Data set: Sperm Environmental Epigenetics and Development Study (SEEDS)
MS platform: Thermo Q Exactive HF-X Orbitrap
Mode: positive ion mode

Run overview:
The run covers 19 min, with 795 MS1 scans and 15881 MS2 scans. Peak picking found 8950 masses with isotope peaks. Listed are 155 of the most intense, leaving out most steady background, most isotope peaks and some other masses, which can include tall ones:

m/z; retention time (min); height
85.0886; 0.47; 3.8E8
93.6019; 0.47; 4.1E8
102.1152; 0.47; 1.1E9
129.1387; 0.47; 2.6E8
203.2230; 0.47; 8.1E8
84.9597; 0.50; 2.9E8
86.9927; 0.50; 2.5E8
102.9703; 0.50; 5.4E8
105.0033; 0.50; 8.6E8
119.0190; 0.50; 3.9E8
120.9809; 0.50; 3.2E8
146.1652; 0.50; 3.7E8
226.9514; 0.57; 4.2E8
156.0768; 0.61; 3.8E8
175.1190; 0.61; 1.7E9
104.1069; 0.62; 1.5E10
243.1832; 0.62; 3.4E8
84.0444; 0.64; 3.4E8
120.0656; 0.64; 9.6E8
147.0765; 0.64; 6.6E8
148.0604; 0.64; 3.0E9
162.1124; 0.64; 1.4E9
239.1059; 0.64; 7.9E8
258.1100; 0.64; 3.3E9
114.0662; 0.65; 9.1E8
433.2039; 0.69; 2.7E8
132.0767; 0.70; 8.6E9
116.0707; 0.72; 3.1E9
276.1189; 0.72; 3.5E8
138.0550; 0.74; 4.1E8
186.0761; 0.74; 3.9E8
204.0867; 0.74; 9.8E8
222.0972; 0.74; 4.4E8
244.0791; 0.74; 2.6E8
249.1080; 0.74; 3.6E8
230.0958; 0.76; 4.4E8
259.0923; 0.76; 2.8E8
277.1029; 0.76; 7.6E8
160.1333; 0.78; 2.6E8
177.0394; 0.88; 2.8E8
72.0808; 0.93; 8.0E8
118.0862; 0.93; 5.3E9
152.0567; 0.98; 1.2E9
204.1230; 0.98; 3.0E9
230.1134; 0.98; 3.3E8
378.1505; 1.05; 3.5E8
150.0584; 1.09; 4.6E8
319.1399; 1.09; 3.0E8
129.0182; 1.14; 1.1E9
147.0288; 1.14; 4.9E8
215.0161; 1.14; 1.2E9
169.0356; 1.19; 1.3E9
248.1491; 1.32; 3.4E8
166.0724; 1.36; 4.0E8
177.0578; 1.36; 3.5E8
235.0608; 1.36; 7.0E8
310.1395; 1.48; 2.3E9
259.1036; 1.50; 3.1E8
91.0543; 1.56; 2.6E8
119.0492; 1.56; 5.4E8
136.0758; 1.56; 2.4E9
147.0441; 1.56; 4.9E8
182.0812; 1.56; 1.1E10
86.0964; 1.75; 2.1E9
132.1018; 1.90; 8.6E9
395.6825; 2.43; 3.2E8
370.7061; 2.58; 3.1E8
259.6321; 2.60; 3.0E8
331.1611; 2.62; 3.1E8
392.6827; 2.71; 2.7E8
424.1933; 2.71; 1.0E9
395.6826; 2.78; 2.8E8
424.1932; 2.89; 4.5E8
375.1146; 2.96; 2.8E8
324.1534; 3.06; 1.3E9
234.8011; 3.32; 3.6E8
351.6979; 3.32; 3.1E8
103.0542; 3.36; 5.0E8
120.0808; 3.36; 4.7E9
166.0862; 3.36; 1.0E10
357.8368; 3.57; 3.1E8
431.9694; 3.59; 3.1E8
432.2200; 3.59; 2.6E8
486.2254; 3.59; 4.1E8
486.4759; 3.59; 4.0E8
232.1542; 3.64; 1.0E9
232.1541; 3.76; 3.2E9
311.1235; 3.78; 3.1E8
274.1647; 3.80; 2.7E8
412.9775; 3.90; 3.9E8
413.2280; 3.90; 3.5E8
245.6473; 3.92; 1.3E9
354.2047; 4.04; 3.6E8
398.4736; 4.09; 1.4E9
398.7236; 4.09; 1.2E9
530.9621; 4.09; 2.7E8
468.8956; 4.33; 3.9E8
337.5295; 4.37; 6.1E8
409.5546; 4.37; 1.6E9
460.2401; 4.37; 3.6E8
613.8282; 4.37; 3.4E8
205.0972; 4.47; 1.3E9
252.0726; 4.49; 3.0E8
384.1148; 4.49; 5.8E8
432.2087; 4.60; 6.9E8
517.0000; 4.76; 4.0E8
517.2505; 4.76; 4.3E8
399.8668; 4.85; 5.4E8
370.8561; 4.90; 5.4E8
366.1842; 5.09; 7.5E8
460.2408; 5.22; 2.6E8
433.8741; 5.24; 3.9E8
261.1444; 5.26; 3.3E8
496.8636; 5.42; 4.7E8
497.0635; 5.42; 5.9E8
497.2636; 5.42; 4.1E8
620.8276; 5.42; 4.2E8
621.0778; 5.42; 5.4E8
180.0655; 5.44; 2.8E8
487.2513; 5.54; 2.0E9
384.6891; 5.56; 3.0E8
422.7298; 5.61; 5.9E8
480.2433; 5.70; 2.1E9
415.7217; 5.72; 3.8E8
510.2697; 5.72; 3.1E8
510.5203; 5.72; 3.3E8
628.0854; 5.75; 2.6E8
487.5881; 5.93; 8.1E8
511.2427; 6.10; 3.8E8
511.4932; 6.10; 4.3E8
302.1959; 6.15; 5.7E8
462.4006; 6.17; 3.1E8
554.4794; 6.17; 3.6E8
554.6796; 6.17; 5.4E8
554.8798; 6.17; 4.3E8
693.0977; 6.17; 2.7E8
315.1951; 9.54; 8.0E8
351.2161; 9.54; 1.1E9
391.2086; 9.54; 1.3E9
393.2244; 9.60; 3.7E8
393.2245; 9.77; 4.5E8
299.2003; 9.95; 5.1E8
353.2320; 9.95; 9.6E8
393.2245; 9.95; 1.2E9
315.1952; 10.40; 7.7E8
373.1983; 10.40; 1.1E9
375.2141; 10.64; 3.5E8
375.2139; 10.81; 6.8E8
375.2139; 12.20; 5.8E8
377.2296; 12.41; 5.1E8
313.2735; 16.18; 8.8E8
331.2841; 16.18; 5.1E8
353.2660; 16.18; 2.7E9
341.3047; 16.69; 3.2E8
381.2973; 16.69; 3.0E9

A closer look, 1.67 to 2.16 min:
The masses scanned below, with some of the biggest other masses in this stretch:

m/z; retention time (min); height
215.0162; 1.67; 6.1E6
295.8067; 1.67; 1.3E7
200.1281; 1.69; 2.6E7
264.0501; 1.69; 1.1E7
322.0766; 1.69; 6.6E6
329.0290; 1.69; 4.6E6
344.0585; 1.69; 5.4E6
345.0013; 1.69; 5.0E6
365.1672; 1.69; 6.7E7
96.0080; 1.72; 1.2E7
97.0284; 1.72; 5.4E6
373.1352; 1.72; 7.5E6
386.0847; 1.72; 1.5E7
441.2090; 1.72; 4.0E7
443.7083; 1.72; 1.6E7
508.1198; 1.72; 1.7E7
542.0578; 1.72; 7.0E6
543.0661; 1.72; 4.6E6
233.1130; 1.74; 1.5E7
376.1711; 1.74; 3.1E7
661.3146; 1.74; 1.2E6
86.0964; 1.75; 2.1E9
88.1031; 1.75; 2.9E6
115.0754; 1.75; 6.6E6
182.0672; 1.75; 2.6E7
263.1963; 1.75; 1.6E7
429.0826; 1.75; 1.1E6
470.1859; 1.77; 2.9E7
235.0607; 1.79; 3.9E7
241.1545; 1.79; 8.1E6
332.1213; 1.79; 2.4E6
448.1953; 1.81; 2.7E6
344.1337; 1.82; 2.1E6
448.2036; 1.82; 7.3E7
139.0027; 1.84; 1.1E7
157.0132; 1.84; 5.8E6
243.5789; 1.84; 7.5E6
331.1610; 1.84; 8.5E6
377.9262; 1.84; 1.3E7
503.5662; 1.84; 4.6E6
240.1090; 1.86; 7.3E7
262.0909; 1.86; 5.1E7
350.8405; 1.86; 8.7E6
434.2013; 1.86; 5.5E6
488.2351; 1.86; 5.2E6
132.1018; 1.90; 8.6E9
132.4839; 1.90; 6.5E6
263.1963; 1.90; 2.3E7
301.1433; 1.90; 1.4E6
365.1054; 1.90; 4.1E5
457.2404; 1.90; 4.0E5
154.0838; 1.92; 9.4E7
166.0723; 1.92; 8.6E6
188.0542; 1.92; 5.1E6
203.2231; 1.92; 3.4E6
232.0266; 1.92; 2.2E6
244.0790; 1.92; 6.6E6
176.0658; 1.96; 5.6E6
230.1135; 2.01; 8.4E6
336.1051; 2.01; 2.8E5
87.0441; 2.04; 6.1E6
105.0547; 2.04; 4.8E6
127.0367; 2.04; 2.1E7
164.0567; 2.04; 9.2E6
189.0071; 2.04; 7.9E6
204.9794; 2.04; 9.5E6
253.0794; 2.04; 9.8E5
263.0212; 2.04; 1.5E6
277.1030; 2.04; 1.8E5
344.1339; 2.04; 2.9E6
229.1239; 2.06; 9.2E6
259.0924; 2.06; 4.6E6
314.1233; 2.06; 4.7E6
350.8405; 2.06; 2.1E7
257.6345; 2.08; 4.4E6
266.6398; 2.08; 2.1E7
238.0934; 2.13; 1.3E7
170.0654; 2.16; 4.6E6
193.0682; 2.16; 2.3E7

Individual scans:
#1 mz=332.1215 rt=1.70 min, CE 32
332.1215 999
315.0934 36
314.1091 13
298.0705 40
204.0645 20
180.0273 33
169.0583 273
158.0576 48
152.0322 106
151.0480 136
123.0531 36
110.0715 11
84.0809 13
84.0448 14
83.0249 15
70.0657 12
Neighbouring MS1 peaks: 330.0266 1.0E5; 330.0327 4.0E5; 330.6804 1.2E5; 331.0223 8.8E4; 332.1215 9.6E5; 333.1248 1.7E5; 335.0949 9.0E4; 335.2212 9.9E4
[M+Na]+ of C14H19N3O5; probably tyrosylglutamine, NC(=O)CCC(NC(=O)C(N)Cc1ccc(O)cc1)C(=O)O or a near isomer.
Assigned peaks:
- m/z 70.0657 C4H8N+
- m/z 83.0249 C3H3N2O+
- m/z 84.0448 C4H6NO+
- m/z 84.0809 C5H10N+
- m/z 123.0531 C4H8N2NaO+
- m/z 151.0480 C5H8N2NaO2+
- m/z 152.0322 C5H7NNaO3+
- m/z 158.0576 C8H9NNaO+
- m/z 169.0583 C5H10N2NaO3+
- m/z 180.0273 C6H7NNaO4+
- m/z 332.1215 C14H19N3NaO5+ precursor

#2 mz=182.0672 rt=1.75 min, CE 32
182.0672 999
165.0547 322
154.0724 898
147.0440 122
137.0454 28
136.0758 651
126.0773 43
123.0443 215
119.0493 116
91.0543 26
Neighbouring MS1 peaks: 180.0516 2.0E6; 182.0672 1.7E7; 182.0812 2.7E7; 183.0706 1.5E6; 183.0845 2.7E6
Composition C6H8N5O2+; not identified further. The spectrum may be mixed.

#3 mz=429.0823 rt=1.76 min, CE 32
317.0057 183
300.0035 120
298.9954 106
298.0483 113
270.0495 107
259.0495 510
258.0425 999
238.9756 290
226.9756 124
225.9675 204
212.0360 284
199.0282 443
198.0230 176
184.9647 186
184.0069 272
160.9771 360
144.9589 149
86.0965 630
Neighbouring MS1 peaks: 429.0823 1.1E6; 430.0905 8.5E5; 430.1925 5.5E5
Reads as iron adduct ion (FeC15H23N3O8+).

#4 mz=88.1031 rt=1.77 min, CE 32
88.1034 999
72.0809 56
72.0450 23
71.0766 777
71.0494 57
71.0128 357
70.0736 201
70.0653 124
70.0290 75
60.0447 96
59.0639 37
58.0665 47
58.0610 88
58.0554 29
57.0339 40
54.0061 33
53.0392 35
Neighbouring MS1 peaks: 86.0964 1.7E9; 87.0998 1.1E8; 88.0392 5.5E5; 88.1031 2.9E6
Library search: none. No confident formula. Losses from the precursor: NH3 to 71.0766.

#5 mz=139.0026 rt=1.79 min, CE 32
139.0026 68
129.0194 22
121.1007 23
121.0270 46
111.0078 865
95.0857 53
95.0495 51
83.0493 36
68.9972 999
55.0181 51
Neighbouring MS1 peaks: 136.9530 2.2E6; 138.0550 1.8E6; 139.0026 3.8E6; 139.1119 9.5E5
Tentative composition C6H3O4+. A better scan would help confirm this.
Possible structures (probability):
- 3-hydroxy-7-oxabicyclo[4.1.0]hepta-1(6),3-diene-2,5-dione, O=c1cc(O)c(=O)c2oc1=2 as [M+H]+ (0.04)
- cyclohex-5-ene-1,2,3,4-tetrone, O=c1ccc(=O)c(=O)c1=O as [M+H]+ (0.03)
- 2,5-Furandicarboxylic acid, O=C(O)c1ccc(C(=O)O)o1 as [M+H-H2O]+ (0.03)
- something else (0.90)
Assigned peaks:
- m/z 55.0181 C3H3O+ loss of C3O3
- m/z 68.9972 C3HO2+ loss of C3H2O2
- m/z 111.0078 C5H3O3+ loss of CO
- m/z 139.0026 C6H3O4+ precursor

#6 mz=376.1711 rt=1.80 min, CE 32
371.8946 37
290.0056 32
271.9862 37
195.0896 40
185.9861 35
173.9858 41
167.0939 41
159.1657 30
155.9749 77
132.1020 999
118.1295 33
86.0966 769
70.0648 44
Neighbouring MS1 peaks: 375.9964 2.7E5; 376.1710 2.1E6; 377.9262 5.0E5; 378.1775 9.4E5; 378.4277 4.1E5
Tentative composition C15H26N3O8+. This spectrum alone may not be enough to confirm it.
Assigned peaks:
- m/z 70.0648 C4H8N+
- m/z 86.0966 C5H12N+
- m/z 132.1020 C6H14NO2+

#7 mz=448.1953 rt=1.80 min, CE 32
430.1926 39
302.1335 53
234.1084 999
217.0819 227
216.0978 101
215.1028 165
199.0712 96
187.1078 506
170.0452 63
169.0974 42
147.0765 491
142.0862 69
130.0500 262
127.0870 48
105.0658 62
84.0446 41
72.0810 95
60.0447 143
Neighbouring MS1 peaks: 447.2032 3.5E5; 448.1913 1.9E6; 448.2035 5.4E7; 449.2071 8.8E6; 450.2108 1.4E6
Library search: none. Candidate ion formulas, none certain: C17H31N5O7P+, score 0.80. If right, neutral C17H30N5O7P, [M+H]+. If C17H31N5O7P+: peaks explained: 216.0978 C8H14N3O4+, 215.1028 C9H15N2O4+, 199.0712 C8H11N2O4+, 187.1078 C8H15N2O3+, 170.0452 C7H8NO4+, 169.0974 C8H13N2O2+, 147.0765 C5H11N2O3+, 130.0500 C5H8NO3+, 127.0870 C6H11N2O+, 105.0658 C3H9N2O2+, 84.0446 C4H6NO+, 72.0810 C4H10N+, 60.0447 C2H6NO+. The spectrum may be mixed.

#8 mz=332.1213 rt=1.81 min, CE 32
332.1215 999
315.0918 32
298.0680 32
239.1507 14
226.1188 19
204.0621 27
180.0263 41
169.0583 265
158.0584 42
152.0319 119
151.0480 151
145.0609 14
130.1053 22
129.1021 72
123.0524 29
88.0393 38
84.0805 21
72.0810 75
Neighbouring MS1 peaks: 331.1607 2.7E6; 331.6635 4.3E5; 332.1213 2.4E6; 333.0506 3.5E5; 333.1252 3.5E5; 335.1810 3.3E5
[M+Na]+ of C14H19N3O5; probably tyrosylglutamine, NC(=O)CCC(NC(=O)C(N)Cc1ccc(O)cc1)C(=O)O or a near isomer. Class: Carboxylic acids and derivatives.
Assigned peaks:
- m/z 72.0810 C4H10N+
- m/z 84.0805 C5H10N+
- m/z 88.0393 C3H6NO2+
- m/z 123.0524 C4H8N2NaO+
- m/z 129.1021 C6H13N2O+
- m/z 145.0609 C5H9N2O3+
- m/z 151.0480 C5H8N2NaO2+
- m/z 152.0319 C5H7NNaO3+
- m/z 158.0584 C8H9NNaO+
- m/z 169.0583 C5H10N2NaO3+
- m/z 180.0263 C6H7NNaO4+
- m/z 204.0621 C6H10N3O5+
- m/z 226.1188 C10H16N3O3+
- m/z 332.1215 C14H19N3NaO5+ precursor

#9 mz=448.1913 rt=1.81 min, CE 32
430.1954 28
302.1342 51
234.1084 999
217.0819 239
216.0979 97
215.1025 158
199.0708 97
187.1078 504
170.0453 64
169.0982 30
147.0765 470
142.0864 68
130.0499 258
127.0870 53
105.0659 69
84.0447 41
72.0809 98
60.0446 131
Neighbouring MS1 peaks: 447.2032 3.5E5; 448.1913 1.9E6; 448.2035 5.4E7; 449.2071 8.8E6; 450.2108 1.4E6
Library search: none. Candidate ion formulas, none certain: C18H30N3O10+, score 0.16. By mass alone: 147.0765 C5H11N2O3+, 142.0864 C7H12NO2+, 130.0499 C5H8NO3+, 127.0870 C6H11N2O+, 105.0659 C3H9N2O2+, 72.0809 C4H10N+, 60.0446 C2H6NO+. The spectrum may be mixed.

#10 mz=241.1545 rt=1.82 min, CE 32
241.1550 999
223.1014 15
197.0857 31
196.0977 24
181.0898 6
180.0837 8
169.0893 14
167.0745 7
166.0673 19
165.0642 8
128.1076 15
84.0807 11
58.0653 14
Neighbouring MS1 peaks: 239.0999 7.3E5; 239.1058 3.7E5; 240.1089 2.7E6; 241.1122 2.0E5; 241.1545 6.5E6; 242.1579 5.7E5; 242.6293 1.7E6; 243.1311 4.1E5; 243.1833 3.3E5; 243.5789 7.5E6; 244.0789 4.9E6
Composition C12H21N2O3+; not identified further. A better scan would help confirm this.

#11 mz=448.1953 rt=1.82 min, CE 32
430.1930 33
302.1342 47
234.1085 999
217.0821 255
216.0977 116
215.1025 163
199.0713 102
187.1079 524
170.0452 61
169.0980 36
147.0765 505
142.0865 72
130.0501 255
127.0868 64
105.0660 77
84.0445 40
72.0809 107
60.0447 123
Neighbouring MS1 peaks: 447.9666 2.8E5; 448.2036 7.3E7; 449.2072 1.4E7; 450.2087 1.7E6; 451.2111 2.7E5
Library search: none. No confident formula. By mass alone: 170.0452 C7H8NO4+, 147.0765 C5H11N2O3+, 142.0865 C7H12NO2+, 130.0501 C5H8NO3+, 127.0868 C6H11N2O+, 105.0660 C3H9N2O2+, 72.0809 C4H10N+, 60.0447 C2H6NO+.

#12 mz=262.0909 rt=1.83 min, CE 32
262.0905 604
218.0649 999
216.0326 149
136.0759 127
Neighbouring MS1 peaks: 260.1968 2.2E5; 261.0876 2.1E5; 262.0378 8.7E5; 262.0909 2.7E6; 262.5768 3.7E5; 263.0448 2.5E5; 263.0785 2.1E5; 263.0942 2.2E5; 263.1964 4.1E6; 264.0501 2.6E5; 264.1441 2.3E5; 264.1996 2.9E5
[M+Na]+ of C9H13N5O3; best candidate, uncertain: Dihydrobiopterin, CC(O)C(O)C1=Nc2c([nH]c(N)nc2=O)NC1.
Possible structures for C9H13N5O3 [M+Na]+ (probability):
- Dihydrobiopterin, CC(O)C(O)C1=Nc2c([nH]c(N)nc2=O)NC1 (0.63)
- something else (0.37)
Assigned peaks:
- m/z 218.0649 C7H9N5NaO2+ loss of C2H4O
- m/z 262.0905 C9H13N5NaO3+ precursor

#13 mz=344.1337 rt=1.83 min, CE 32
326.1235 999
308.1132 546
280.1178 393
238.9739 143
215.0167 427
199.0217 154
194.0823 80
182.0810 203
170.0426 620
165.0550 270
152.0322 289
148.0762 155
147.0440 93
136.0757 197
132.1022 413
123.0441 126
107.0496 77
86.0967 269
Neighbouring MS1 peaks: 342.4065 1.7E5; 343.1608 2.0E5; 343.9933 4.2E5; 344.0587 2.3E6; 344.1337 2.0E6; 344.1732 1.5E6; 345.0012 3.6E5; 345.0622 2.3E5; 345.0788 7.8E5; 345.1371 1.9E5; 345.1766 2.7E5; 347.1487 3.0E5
[M+H]+ of C15H21NO8; probably N-Fructosyl tyrosine, O=C(O)C(Cc1ccc(O)cc1)NCC1(O)OC(CO)C(O)C1O or a near isomer. Class: Carboxylic acids and derivatives. A better scan would help confirm this. The spectrum may be mixed.
Possible structures for C15H21NO8 [M+H]+ (probability):
- N-Fructosyl tyrosine, O=C(O)C(Cc1ccc(O)cc1)NCC1(O)OC(CO)C(O)C1O (0.24)
- N-(1-deoxy-fructopyranos-1-yl)-tyrosine betaine, O=C(O)C(Cc1ccc(O)cc1)NCC1(O)OCC(O)C(O)C1O (0.14)
- O=C(O)C(Cc1ccc(O)cc1)NCC(=O)C(O)C(O)C(O)CO (0.03)
- something else (0.59)
Assigned peaks:
- m/z 86.0967 C5H12N+
- m/z 107.0496 C7H7O+
- m/z 123.0441 C7H7O2+
- m/z 132.1022 C6H14NO2+
- m/z 136.0757 C8H10NO+
- m/z 147.0440 C9H7O2+
- m/z 148.0762 C9H10NO+
- m/z 165.0550 C9H9O3+
- m/z 182.0810 C9H12NO3+
- m/z 194.0823 C10H12NO3+
- m/z 280.1178 C14H18NO5+ loss of CH2O2 + H2O
- m/z 308.1132 C15H18NO6+ loss of 2 H2O
- m/z 326.1235 C15H20NO7+ loss of H2O

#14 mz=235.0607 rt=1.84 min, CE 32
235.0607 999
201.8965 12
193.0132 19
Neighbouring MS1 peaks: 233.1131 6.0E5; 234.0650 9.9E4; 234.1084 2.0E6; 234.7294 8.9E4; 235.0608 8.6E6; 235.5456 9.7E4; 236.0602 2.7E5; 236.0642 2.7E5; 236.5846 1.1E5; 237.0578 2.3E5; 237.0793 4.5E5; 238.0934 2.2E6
Reads as iron adduct ion (FeC6H17N3O3+). A better scan would help confirm this.

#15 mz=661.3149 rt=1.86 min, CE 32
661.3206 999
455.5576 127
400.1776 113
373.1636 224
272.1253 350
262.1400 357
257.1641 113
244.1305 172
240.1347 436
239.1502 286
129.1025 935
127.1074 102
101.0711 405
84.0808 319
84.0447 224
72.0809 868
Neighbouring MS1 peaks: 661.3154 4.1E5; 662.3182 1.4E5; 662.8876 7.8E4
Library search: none. Candidate ion formulas, none certain: C26H45N8O12+, score 0.20. By mass alone: 129.1025 C6H13N2O+, 101.0711 C4H9N2O+, 84.0808 C5H10N+, 84.0447 C4H6NO+, 72.0809 C4H10N+. Often a marker: 84.0808 (lysine or pipecolate immonium), 84.0447 (glutamate or glutamine fragment); isomers are possible.

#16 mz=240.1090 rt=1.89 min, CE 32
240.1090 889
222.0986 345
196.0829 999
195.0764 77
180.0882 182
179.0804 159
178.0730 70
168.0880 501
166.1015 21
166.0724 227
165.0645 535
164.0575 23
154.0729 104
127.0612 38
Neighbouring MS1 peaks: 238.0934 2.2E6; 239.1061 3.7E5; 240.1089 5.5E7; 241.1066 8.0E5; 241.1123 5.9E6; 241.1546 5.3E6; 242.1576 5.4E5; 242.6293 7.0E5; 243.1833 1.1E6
Comes out with scan 12, and the two masses fit one molecule, C9H13N5O3, as [M+Na]+ there and [M+H]+ here. Neutral formula C9H13N5O3 ([M+H]+); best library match Dihydrobiopterin, SMILES Nc1nc(=O)c2c([nH]1)NCC(C(O)C(C)O)=N2.
Assigned peaks:
- m/z 127.0612 C4H7N4O+
- m/z 154.0729 C5H8N5O+ loss of C4H6O2
- m/z 164.0575 C6H6N5O+ loss of C3H8O2
- m/z 165.0645 C6H7N5O+•
- m/z 166.0724 C6H8N5O+ loss of C3H6O2
- m/z 168.0880 C6H10N5O+ loss of C3H4O2
- m/z 178.0730 C7H8N5O+ loss of C2H6O2
- m/z 179.0804 C7H9N5O+•
- m/z 180.0882 C7H10N5O+ loss of C2H4O2
- m/z 196.0829 C7H10N5O2+ loss of C2H4O
- m/z 222.0986 C9H12N5O2+ loss of H2O
- m/z 240.1090 C9H14N5O3+ precursor

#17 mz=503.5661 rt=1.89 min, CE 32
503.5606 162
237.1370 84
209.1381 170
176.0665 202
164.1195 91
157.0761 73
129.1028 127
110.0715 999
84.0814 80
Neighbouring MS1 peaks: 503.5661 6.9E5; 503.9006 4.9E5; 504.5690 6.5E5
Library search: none. No confident formula. By mass alone: 157.0761 C10H9N2+, 129.1028 C6H13N2O+, 110.0715 C5H8N3+. Often a marker: 110.0715 (histidine immonium); isomers are possible.

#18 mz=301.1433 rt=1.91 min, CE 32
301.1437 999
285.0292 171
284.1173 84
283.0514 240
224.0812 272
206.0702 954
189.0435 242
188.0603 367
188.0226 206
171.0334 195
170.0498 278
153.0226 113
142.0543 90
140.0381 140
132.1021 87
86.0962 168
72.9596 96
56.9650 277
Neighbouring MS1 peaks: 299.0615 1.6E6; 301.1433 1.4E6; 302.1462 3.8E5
Reads as calcium adduct ion (CaC12H25N2O4+).

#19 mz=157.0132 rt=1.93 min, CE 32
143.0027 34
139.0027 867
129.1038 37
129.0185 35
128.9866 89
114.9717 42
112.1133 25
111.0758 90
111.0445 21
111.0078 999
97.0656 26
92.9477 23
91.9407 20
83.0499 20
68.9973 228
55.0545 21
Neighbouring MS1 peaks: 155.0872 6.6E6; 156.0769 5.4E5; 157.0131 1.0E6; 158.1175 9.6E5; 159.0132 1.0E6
Likely formula C6H4O5 ([M+H]+, ion C6H5O5+).
Possible structures for C6H4O5 [M+H]+ (probability):
- 2-hydroxy-6-oxopyran-4-carboxylic acid, O=C(O)c1cc(O)oc(=O)c1 (0.11)
- 2,5-Furandicarboxylic acid, O=C(O)c1ccc(C(=O)O)o1 (0.08)
- 4-hydroxy-6-oxopyran-3-carboxylic acid, O=C(O)c1coc(=O)cc1O (0.06)
- 4-hydroxy-6-oxopyran-2-carboxylic acid, O=C(O)c1cc(O)cc(=O)o1 (0.05)
- something else (0.70)
Assigned peaks:
- m/z 68.9973 C3HO2+ loss of C3H4O3
- m/z 111.0078 C5H3O3+ loss of CH2O2

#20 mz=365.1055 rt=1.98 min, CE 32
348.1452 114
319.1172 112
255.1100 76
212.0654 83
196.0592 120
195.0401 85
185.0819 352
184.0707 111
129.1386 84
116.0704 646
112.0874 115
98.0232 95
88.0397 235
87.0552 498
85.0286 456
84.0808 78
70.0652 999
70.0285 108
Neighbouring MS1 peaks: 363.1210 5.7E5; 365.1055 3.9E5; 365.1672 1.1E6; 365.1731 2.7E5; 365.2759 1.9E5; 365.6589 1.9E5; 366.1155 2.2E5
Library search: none. No confident formula. By mass alone: 129.1386 C7H17N2+, 116.0704 C5H10NO2+, 112.0874 C5H10N3+, 98.0232 C4H4NO2+, 88.0397 C3H6NO2+, 87.0552 C3H7N2O+, 85.0286 C4H5O2+, 84.0808 C5H10N+, 70.0652 C4H8N+, 70.0285 C3H4NO+. Often a marker: 70.0652 (proline immonium); isomers are possible. The spectrum may be mixed.

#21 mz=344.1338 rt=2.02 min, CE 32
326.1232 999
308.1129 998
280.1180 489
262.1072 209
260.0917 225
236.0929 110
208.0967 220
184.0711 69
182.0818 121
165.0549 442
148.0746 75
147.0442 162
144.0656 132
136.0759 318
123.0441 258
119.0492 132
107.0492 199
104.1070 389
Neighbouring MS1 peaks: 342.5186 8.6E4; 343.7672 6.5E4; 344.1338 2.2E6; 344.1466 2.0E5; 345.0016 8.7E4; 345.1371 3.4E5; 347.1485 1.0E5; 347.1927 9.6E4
Likely formula C15H21NO8 ([M+H]+, ion C15H22NO8+). Class: Carboxylic acids and derivatives.
Possible structures for C15H21NO8 [M+H]+ (probability):
- N-(1-deoxy-fructopyranos-1-yl)-tyrosine betaine, O=C(O)C(Cc1ccc(O)cc1)NCC1(O)OCC(O)C(O)C1O (0.18)
- N-Fructosyl tyrosine, O=C(O)C(Cc1ccc(O)cc1)NCC1(O)OC(CO)C(O)C1O (0.17)
- O=C(O)C(Cc1ccc(O)cc1)NCC(=O)C(O)C(O)C(O)CO (0.03)
- something else (0.62)
Assigned peaks:
- m/z 104.1070 C5H14NO+
- m/z 107.0492 C7H7O+
- m/z 119.0492 C8H7O+
- m/z 123.0441 C7H7O2+
- m/z 136.0759 C8H10NO+
- m/z 144.0656 C6H10NO3+
- m/z 147.0442 C9H7O2+
- m/z 165.0549 C9H9O3+
- m/z 182.0818 C9H12NO3+
- m/z 208.0967 C11H14NO3+
- m/z 236.0929 C12H14NO4+
- m/z 260.0917 C14H14NO4+
- m/z 262.1072 C14H16NO4+
- m/z 280.1180 C14H18NO5+ loss of CH2O2 + H2O
- m/z 308.1129 C15H18NO6+ loss of 2 H2O
- m/z 326.1232 C15H20NO7+ loss of H2O

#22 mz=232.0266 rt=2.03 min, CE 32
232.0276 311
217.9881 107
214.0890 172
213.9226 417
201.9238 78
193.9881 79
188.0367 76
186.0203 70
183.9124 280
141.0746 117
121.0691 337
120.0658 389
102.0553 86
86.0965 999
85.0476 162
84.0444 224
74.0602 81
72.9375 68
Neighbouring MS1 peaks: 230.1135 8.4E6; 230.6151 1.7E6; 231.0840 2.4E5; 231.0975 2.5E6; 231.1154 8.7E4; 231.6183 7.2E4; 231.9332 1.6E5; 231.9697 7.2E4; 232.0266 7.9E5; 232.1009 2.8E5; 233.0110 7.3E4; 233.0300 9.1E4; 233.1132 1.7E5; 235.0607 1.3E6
Likely inorganic or metal-containing ion. A better scan would help confirm this.

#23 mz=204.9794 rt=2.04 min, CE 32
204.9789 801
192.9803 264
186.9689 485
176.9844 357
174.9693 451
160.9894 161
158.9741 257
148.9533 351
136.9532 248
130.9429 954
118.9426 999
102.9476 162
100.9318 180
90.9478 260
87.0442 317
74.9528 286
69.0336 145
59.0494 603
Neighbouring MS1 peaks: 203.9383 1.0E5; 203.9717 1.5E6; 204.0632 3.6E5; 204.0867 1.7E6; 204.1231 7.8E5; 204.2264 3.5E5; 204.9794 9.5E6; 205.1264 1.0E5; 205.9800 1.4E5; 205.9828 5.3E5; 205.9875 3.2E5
Likely inorganic or metal-containing ion.

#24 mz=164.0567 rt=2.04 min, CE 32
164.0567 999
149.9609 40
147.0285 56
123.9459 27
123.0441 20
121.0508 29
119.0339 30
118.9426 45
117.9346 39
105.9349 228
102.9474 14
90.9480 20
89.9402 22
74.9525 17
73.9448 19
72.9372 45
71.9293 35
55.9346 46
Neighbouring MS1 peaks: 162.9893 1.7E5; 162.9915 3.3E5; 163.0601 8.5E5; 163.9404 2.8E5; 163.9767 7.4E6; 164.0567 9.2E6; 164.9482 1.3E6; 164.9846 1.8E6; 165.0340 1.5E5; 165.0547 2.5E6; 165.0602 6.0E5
Composition C6H6N5O+; not identified further.

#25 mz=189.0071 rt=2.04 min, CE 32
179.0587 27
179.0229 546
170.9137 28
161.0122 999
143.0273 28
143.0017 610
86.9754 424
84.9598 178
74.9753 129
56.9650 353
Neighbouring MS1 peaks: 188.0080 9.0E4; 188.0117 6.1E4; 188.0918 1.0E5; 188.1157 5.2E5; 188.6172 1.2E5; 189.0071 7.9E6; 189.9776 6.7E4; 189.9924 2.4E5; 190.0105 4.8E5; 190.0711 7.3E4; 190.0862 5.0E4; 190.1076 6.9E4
Reads as calcium adduct ion (CaC5H9O5+).

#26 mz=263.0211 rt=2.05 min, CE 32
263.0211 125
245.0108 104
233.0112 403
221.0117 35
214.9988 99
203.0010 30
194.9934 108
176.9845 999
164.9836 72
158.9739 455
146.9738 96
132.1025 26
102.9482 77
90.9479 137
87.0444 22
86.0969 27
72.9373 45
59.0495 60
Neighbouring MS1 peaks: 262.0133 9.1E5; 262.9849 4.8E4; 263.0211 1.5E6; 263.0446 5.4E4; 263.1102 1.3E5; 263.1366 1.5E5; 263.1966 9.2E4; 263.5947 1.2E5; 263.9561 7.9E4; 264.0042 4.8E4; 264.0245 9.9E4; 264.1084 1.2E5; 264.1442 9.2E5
Reads as iron adduct ion (FeC9H14NO3Na+).

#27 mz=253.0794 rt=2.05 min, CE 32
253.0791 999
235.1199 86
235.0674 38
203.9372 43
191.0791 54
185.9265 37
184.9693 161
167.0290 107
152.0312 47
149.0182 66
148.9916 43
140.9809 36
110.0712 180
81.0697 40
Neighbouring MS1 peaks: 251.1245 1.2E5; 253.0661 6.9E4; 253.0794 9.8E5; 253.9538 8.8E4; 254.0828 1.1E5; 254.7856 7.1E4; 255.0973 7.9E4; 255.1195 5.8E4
Composition C9H14N2NaO5+; not identified further. Another ion of the same compound would help confirm this.

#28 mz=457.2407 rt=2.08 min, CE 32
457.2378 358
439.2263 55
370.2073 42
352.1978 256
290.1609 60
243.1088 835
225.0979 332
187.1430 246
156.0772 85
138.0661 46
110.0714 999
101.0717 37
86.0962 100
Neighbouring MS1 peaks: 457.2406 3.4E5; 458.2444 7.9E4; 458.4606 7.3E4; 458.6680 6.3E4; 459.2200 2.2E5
Likely formula C19H32N6O7 ([M+H]+, ion C19H33N6O7+). Class: Polypeptides.
Possible structures for C19H32N6O7 [M+H]+ (probability):
- CCC(C)C(NC(=O)C(N)C(C)O)C(=O)NC(Cc1cnc[nH]1)C(=O)NC(CO)C(=O)O (in silico) (0.09)
- CC(C)CC(NC(=O)C(N)C(C)O)C(=O)NC(Cc1cnc[nH]1)C(=O)NC(CO)C(=O)O (in silico) (0.05)
- something else (0.86)
Assigned peaks:
- m/z 86.0962 C5H12N+
- m/z 110.0714 C5H8N3+
- m/z 138.0661 C6H8N3O+
- m/z 156.0772 C6H10N3O2+
- m/z 243.1088 C9H15N4O4+
- m/z 352.1978 C16H26N5O4+
- m/z 457.2378 C19H33N6O7+ precursor

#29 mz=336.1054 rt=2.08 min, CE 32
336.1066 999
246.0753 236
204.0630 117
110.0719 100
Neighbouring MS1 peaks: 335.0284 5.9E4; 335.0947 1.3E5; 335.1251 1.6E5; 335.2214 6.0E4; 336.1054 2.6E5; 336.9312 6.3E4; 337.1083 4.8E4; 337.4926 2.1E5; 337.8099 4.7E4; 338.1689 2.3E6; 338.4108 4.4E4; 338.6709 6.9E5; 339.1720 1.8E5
Likely formula C14H19NO7 ([M+Na]+, ion C14H19NNaO7+). A better scan would help confirm this.
Assigned peaks:
- m/z 204.0630 C9H11NNaO3+
- m/z 246.0753 C13H12NO4+
- m/z 336.1066 C14H19NNaO7+ precursor

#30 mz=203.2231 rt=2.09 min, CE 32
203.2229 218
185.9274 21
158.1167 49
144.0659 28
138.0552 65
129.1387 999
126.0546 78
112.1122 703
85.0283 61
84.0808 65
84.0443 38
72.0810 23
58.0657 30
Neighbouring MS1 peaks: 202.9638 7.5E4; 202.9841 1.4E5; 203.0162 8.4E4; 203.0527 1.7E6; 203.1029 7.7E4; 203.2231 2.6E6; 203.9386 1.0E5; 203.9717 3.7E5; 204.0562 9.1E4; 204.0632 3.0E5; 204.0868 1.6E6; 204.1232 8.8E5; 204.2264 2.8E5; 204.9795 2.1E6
Neutral formula C10H26N4 ([M+H]+); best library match Spermine, SMILES NCCCNCCCCNCCCN.
Assigned peaks:
- m/z 58.0657 C3H8N+
- m/z 72.0810 C4H10N+
- m/z 84.0808 C5H10N+
- m/z 129.1387 C7H17N2+ loss of C3H10N2
- m/z 203.2229 C10H27N4+ precursor

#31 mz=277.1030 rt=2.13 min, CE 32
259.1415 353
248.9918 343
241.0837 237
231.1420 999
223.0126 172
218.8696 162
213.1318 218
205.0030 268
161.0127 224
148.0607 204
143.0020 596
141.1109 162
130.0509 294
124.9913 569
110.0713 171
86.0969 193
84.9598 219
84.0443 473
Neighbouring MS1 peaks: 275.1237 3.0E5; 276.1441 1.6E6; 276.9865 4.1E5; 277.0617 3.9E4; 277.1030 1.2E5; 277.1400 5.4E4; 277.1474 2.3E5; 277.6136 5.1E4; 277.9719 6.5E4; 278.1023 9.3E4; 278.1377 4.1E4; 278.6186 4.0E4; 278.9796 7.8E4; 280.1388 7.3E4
Composition C10H17N2O7+; not identified further. A better scan would help confirm this. Some main peaks are unassigned, so the spectrum may be mixed. The spectrum may be mixed.

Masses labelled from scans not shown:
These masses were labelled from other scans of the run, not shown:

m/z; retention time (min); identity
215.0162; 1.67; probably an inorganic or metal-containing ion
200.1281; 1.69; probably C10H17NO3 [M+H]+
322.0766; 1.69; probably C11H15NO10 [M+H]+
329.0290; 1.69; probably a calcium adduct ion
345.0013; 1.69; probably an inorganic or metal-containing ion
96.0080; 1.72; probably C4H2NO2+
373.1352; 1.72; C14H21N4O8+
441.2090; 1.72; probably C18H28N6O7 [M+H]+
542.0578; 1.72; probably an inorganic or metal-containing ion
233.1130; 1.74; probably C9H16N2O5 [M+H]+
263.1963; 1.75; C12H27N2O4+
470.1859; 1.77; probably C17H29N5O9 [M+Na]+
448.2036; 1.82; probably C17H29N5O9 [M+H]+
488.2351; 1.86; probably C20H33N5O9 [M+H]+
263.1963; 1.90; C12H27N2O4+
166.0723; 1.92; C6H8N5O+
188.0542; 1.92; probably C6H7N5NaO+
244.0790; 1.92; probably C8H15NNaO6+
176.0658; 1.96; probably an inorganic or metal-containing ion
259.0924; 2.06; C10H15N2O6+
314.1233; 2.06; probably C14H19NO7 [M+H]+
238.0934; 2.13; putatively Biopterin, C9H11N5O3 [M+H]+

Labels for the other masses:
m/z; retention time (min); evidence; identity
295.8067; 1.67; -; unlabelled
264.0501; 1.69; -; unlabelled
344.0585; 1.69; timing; probably [M+Na]+ of the molecule that gives 322.0766 (C11H15NO10)
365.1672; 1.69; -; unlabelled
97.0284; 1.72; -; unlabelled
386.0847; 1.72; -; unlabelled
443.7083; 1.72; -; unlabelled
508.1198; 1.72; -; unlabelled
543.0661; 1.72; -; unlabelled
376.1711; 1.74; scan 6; tentatively C15H26N3O8+
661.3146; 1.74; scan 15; unlabelled
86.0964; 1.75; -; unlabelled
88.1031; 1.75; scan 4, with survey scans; probably an isotope peak of 86.0964
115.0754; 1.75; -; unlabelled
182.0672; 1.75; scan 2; probably C6H8N5O2+ (the spectrum may be mixed)
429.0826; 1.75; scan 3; probably an iron adduct ion
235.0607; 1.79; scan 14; probably an iron adduct ion
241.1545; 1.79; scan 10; probably C12H21N2O3+
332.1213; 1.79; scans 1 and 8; likely tyrosylglutamine or an isomer, C14H19N3O5 [M+Na]+
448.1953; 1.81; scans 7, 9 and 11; unlabelled
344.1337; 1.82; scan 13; likely N-Fructosyl tyrosine or an isomer, C15H21NO8 [M+H]+ (the spectrum may be mixed)
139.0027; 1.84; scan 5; tentatively C6H3O4+
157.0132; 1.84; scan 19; probably C6H4O5 [M+H]+
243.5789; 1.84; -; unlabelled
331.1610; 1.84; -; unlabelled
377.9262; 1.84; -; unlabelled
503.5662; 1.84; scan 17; unlabelled
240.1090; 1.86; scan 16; putatively Dihydrobiopterin, C9H13N5O3 [M+H]+
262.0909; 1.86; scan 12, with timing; probably [M+Na]+ of the molecule that gives 240.1090 (putatively Dihydrobiopterin)
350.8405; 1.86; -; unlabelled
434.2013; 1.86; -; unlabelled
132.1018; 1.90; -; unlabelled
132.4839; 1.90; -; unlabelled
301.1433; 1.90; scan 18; probably a calcium adduct ion
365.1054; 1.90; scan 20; unlabelled
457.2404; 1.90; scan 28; probably C19H32N6O7 [M+H]+
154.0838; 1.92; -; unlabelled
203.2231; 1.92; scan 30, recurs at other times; putatively Spermine, C10H26N4 [M+H]+ (perhaps background, or a peak's tail)
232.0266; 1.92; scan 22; probably an inorganic or metal-containing ion
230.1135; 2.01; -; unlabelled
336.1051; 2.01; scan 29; probably C14H19NO7 [M+Na]+
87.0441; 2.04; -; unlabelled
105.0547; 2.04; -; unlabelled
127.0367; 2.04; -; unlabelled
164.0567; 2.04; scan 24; probably C6H6N5O+
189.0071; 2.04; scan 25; probably a calcium adduct ion
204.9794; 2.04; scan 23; probably an inorganic or metal-containing ion
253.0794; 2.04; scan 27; probably C9H14N2NaO5+
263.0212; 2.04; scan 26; probably an iron adduct ion
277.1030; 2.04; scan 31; probably C10H17N2O7+ (the spectrum may be mixed)
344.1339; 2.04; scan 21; probably C15H21NO8 [M+H]+
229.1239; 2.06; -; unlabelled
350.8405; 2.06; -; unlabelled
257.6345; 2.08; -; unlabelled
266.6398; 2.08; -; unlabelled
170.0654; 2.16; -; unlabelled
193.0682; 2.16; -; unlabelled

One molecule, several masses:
- At 1.69 min, 2 masses probably come from one molecule, C11H15NO10: 322.0766 [M+H]+ and 344.0585 [M+Na]+.
- At 1.86 min, 2 masses probably come from one molecule, putatively Dihydrobiopterin (C9H13N5O3): 240.1090 [M+H]+ and 262.0909 [M+Na]+.